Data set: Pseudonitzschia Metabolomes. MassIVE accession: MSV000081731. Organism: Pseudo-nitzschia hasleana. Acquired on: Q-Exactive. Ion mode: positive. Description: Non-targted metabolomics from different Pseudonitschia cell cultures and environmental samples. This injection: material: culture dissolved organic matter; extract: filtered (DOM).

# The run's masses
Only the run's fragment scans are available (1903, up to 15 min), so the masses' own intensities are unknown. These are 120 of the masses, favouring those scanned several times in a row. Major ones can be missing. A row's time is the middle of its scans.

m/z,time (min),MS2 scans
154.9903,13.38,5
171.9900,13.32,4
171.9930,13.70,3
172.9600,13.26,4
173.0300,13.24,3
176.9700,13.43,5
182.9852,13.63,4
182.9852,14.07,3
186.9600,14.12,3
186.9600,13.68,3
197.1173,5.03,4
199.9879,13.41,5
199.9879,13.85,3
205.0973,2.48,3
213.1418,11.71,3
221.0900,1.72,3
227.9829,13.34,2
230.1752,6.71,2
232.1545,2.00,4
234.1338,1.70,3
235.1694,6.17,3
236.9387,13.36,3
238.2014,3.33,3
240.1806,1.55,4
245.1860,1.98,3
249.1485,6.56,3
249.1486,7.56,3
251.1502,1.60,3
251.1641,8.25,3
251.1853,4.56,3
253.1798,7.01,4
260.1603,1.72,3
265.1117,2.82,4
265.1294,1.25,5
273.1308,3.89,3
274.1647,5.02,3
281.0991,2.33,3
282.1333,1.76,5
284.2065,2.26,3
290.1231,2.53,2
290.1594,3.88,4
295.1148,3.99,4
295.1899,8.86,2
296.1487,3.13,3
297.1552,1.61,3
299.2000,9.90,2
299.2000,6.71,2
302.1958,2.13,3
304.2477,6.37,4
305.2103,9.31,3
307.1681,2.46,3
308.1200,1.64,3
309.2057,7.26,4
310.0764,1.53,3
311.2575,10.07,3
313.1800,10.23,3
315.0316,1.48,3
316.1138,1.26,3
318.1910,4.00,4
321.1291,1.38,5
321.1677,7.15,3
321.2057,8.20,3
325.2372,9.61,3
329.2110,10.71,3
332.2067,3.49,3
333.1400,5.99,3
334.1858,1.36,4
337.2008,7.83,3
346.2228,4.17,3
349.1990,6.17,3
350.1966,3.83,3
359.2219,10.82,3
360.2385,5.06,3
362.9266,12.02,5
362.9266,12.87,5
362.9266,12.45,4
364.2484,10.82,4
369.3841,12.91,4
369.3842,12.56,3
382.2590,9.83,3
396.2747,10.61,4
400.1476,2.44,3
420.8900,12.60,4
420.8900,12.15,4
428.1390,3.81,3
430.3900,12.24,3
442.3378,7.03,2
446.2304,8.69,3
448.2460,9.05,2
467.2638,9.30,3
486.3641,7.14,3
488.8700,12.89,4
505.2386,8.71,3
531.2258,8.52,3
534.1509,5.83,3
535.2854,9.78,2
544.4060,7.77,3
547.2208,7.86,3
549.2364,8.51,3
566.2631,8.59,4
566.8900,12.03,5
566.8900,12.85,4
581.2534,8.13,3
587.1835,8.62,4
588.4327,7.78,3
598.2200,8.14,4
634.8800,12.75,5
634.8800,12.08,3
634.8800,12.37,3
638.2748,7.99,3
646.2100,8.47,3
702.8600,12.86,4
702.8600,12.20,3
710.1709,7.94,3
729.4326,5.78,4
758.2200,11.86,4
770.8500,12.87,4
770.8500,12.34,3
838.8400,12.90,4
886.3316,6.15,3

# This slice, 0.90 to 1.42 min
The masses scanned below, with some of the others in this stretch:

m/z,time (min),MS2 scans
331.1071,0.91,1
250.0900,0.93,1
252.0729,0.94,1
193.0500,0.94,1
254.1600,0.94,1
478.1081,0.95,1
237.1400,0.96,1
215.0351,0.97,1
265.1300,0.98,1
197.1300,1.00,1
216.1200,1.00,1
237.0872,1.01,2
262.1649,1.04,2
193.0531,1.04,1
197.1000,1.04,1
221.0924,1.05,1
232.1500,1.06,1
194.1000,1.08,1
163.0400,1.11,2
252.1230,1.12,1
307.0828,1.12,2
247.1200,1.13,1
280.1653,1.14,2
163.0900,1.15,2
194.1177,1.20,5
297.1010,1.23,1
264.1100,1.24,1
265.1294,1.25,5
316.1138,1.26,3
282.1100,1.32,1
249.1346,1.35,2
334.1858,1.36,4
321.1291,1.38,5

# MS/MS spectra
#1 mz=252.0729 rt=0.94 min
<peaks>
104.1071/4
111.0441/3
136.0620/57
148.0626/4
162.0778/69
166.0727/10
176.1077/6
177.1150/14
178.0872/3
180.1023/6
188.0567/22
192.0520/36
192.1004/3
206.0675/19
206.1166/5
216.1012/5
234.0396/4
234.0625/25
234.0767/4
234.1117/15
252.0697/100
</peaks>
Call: Precursor loses H2O to 234.0625, CH2O2 to 206.0675, C2H4O2 to 192.0520, CH2O2 + H2O to 188.0567. Tentative formulas, best first: C9H10N5O4+ 0.95. The first would be C9H9N5O4 as [M+H]+. If C9H10N5O4+: fragments: 234.0625 C9H8N5O3+, 206.0675 C8H8N5O2+, 192.0520 C7H6N5O2+, 188.0567 C8H6N5O+, 166.0727 C6H8N5O+, 162.0778 C7H8N5+, 148.0626 C6H6N5+, 136.0620 C5H6N5+, 111.0441 C6H7O2+. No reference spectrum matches.

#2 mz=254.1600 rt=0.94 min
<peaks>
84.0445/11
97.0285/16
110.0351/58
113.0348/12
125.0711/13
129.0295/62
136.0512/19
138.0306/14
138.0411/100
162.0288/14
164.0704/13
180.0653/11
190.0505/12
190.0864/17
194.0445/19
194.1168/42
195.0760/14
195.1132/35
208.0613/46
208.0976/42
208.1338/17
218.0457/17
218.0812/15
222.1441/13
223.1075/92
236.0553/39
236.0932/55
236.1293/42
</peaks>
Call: Ion formula probably C10H24NO6+. The call may need more than this one scan.

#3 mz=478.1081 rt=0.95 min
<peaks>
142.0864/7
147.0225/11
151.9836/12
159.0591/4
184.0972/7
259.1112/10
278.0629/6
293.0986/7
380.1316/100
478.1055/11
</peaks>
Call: Precursor loses H3PO4 to 380.1316. Fragments with one fitting formula: 142.0864 C7H12NO2+. No formula scored well. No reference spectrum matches.

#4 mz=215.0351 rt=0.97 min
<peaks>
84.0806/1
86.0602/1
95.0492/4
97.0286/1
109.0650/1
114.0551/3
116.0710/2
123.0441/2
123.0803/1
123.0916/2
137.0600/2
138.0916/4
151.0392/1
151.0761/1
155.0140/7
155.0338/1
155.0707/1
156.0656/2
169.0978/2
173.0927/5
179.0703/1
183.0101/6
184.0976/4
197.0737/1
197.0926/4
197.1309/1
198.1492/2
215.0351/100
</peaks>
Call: Precursor loses CH4O to 183.0101, C2H4O2 to 155.0140. Fragments with one fitting formula: 137.0600 C8H9O2+. No formula scored well. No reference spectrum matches.

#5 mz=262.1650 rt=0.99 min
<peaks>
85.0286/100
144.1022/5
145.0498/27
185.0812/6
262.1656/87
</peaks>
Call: Level 3: CAR 5:0;O | C12H23NO5 | [M+H]+.
Peak assignments:
  85.0286 C4H5O2+
  144.1022 C7H14NO2+
  145.0498 C6H9O4+
  185.0812 C9H13O4+
  262.1656 precursor

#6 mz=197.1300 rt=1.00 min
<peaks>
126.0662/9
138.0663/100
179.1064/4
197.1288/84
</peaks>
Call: No formula scored well. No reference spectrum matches.

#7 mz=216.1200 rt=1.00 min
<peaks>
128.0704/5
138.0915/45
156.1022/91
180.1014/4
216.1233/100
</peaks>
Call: No formula scored well. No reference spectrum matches.

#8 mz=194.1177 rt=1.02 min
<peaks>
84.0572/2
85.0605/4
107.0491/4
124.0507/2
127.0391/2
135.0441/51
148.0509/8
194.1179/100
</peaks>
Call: Composition C11H16NO2+; not identified further. A better scan would help confirm this. Estimated probability 0.96.
Peak assignments:
  107.0491 C7H7O+
  135.0441 C8H7O2+
  194.1179 precursor

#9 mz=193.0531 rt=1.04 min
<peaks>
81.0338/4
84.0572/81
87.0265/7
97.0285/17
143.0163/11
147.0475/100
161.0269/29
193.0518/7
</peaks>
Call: Ion C7H13O4S+, likely [M+H]+ of C7H12O4S; structure open. Estimated probability 0.94.
Peak assignments:
  81.0338 C5H5O+
  87.0265 C4H7S+
  97.0285 C5H5O2+
  143.0163 C6H7O2S+
  147.0475 C6H11O2S+
  161.0269 C6H9O3S+
  193.0518 precursor

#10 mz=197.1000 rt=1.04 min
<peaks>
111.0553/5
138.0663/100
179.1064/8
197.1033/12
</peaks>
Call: No formula scored well. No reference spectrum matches.

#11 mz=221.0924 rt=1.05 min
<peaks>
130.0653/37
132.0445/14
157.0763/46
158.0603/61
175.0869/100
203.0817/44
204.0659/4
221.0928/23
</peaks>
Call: [M+H]+ of C11H12N2O3; best candidate, uncertain: Oxindolylalanine, NC(CC1C(=O)Nc2ccccc21)C(=O)O. Estimated probability 0.64. Likely class: Indoles and derivatives.
Structure candidates for C11H12N2O3 [M+H]+, most likely first:
  Oxindolylalanine, NC(CC1C(=O)Nc2ccccc21)C(=O)O (0.64)
  O=C(O)C1CC2c3ccccc3NOC2N1 (0.04)
  2-(3-amino-2-oxo-3,4-dihydro-1H-quinolin-4-yl)acetic acid, NC1C(=O)Nc2ccccc2C1CC(=O)O (0.04)
  O=C(O)C1CC2(O)c3ccccc3NC2N1 (0.03)
  something else (0.25)
Peak assignments:
  130.0653 C9H8N+
  132.0445 C8H6NO+
  157.0763 C10H9N2+
  158.0603 C10H8NO+
  175.0869 C10H11N2O+
  203.0817 C11H11N2O2+
  204.0659 C11H10NO3+
  221.0928 precursor

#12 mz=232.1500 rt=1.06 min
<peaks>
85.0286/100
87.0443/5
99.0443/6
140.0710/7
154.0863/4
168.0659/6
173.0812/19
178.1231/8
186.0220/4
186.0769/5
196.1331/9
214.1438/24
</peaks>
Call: No formula scored well. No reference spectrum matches.

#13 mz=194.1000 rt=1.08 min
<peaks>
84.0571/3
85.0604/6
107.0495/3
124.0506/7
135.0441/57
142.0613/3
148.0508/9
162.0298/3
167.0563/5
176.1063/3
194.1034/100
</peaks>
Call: No formula scored well. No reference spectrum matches.

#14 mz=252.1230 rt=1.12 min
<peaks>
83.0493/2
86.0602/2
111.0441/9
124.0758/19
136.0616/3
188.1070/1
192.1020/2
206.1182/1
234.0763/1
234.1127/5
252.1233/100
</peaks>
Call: Composition C13H18NO4+; not identified further. Estimated probability 1.00.
Peak assignments:
  83.0493 C5H7O+
  86.0602 C4H8NO+
  111.0441 C6H7O2+
  124.0758 C7H10NO+
  188.1070 C12H14NO+
  192.1020 C11H14NO2+
  206.1182 C12H16NO2+
  234.1127 C13H16NO3+
  252.1233 precursor

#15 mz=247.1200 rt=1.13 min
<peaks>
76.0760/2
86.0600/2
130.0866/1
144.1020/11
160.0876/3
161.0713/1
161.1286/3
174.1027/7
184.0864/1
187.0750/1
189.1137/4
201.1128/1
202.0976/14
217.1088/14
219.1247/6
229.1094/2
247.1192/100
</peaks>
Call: Ion C12H15N4O2+, likely [M+H]+ of C12H14N4O2; structure open. Estimated probability 0.82.
Peak assignments:
  76.0760 C3H10NO+
  86.0600 C4H8NO+
  130.0866 C6H12NO2+
  160.0876 C9H10N3+
  161.0713 C9H9N2O+
  174.1027 C10H12N3+
  184.0864 C11H10N3+
  189.1137 C10H13N4+
  201.1128 C11H13N4+
  202.0976 C11H12N3O+
  217.1088 C11H13N4O+
  219.1247 C11H15N4O+
  229.1094 C12H13N4O+
  247.1192 precursor

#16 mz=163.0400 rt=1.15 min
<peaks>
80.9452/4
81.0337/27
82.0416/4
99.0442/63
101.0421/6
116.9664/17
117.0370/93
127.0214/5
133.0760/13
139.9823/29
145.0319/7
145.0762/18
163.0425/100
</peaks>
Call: Ion C6H11O3S+, likely [M+H]+ of C6H10O3S; structure open. Estimated probability 0.83.
Peak assignments:
  81.0337 C5H5O+
  99.0442 C5H7O2+
  101.0421 C5H9S+
  117.0370 C5H9OS+
  127.0214 C6H7OS+
  145.0319 C6H9O2S+
  163.0425 precursor

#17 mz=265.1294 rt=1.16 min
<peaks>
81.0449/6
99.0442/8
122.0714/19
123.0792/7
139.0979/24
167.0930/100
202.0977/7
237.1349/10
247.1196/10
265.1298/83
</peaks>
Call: Ion C12H17N4O3+, likely [M+H]+ of C12H16N4O3; structure open. Estimated probability 0.76.
Peak assignments:
  81.0449 C4H5N2+
  99.0442 C5H7O2+
  122.0714 C6H8N3+
  139.0979 C6H11N4+
  167.0930 C7H11N4O+
  202.0977 C11H12N3O+
  237.1349 C11H17N4O2+
  247.1196 C12H15N4O2+
  265.1298 precursor

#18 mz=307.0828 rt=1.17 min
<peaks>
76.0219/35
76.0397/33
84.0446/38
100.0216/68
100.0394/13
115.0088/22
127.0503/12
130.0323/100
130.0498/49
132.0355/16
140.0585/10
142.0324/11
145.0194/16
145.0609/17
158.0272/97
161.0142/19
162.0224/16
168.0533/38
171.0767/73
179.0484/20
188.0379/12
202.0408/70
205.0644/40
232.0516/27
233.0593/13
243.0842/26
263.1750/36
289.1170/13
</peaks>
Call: Precursor loses C2H5NO2 to 232.0516. Fragments with one fitting formula: 127.0503 C5H7N2O2+, 100.0394 C4H6NO2+, 84.0446 C4H6NO+, 76.0397 C2H6NO2+. No formula scored well. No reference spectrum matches.

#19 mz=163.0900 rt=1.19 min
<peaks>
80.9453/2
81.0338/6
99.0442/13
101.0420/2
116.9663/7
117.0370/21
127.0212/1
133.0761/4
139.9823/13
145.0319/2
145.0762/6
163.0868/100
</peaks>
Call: No formula scored well. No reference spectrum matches.

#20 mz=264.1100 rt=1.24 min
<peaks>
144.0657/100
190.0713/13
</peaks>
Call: Fragments with one fitting formula: 144.0657 C6H10NO3+. No formula scored well. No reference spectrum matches.

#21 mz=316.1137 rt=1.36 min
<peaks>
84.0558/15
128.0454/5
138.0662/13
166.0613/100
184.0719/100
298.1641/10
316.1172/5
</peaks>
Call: Precursor loses C5H8O4 to 184.0719. Tentative formulas, best first: C12H18N3O7+ 0.89. The first would be C12H17N3O7 as [M+H]+. If C12H18N3O7+: fragment formulas: 184.0719 C7H10N3O3+, 166.0613 C7H8N3O2+, 138.0662 C6H8N3O+, 128.0454 C4H6N3O2+, 84.0558 C3H6N3+. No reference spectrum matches.

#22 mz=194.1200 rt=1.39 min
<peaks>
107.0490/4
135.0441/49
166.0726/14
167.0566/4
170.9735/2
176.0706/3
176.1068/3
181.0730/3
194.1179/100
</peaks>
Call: Composition C11H16NO2+; not identified further. Estimated probability 0.92.
Peak assignments:
  107.0490 C7H7O+
  135.0441 C8H7O2+
  176.1068 C11H14NO+
  194.1179 precursor

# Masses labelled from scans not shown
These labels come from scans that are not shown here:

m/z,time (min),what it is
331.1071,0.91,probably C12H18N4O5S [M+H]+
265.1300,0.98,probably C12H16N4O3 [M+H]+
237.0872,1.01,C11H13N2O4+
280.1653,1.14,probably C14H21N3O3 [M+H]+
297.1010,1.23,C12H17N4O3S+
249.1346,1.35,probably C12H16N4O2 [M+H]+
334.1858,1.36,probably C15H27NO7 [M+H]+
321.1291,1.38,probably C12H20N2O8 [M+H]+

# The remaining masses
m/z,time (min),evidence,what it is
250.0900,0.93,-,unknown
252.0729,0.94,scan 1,unknown
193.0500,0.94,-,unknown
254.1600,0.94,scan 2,tentatively C10H24NO6+
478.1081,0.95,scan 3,unknown
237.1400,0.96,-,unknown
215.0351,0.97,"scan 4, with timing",probably [M+Na]+ of the molecule that gives 193.0531 (C7H12O4S)
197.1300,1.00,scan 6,unknown
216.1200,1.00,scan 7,unknown
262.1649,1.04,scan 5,"CAR 5:0;O, C12H23NO5 [M+H]+"
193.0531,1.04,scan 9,probably C7H12O4S [M+H]+
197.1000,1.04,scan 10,unknown
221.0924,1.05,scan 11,"tentatively Oxindolylalanine, C11H12N2O3 [M+H]+"
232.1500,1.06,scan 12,unknown
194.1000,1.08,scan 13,unknown
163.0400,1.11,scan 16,probably C6H10O3S [M+H]+
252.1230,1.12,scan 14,C13H18NO4+
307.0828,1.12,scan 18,unknown
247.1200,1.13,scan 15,probably C12H14N4O2 [M+H]+
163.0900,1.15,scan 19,unknown
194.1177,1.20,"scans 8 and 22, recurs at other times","probably C11H16NO2+ (perhaps background, or a peak's tail)"
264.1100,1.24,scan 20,unknown
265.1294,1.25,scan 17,probably C12H16N4O3 [M+H]+
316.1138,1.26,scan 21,unknown
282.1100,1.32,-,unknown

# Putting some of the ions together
- At 1.04 min, 2 masses probably come from one molecule, C7H12O4S: 193.0531 [M+H]+ and 215.0351 [M+Na]+.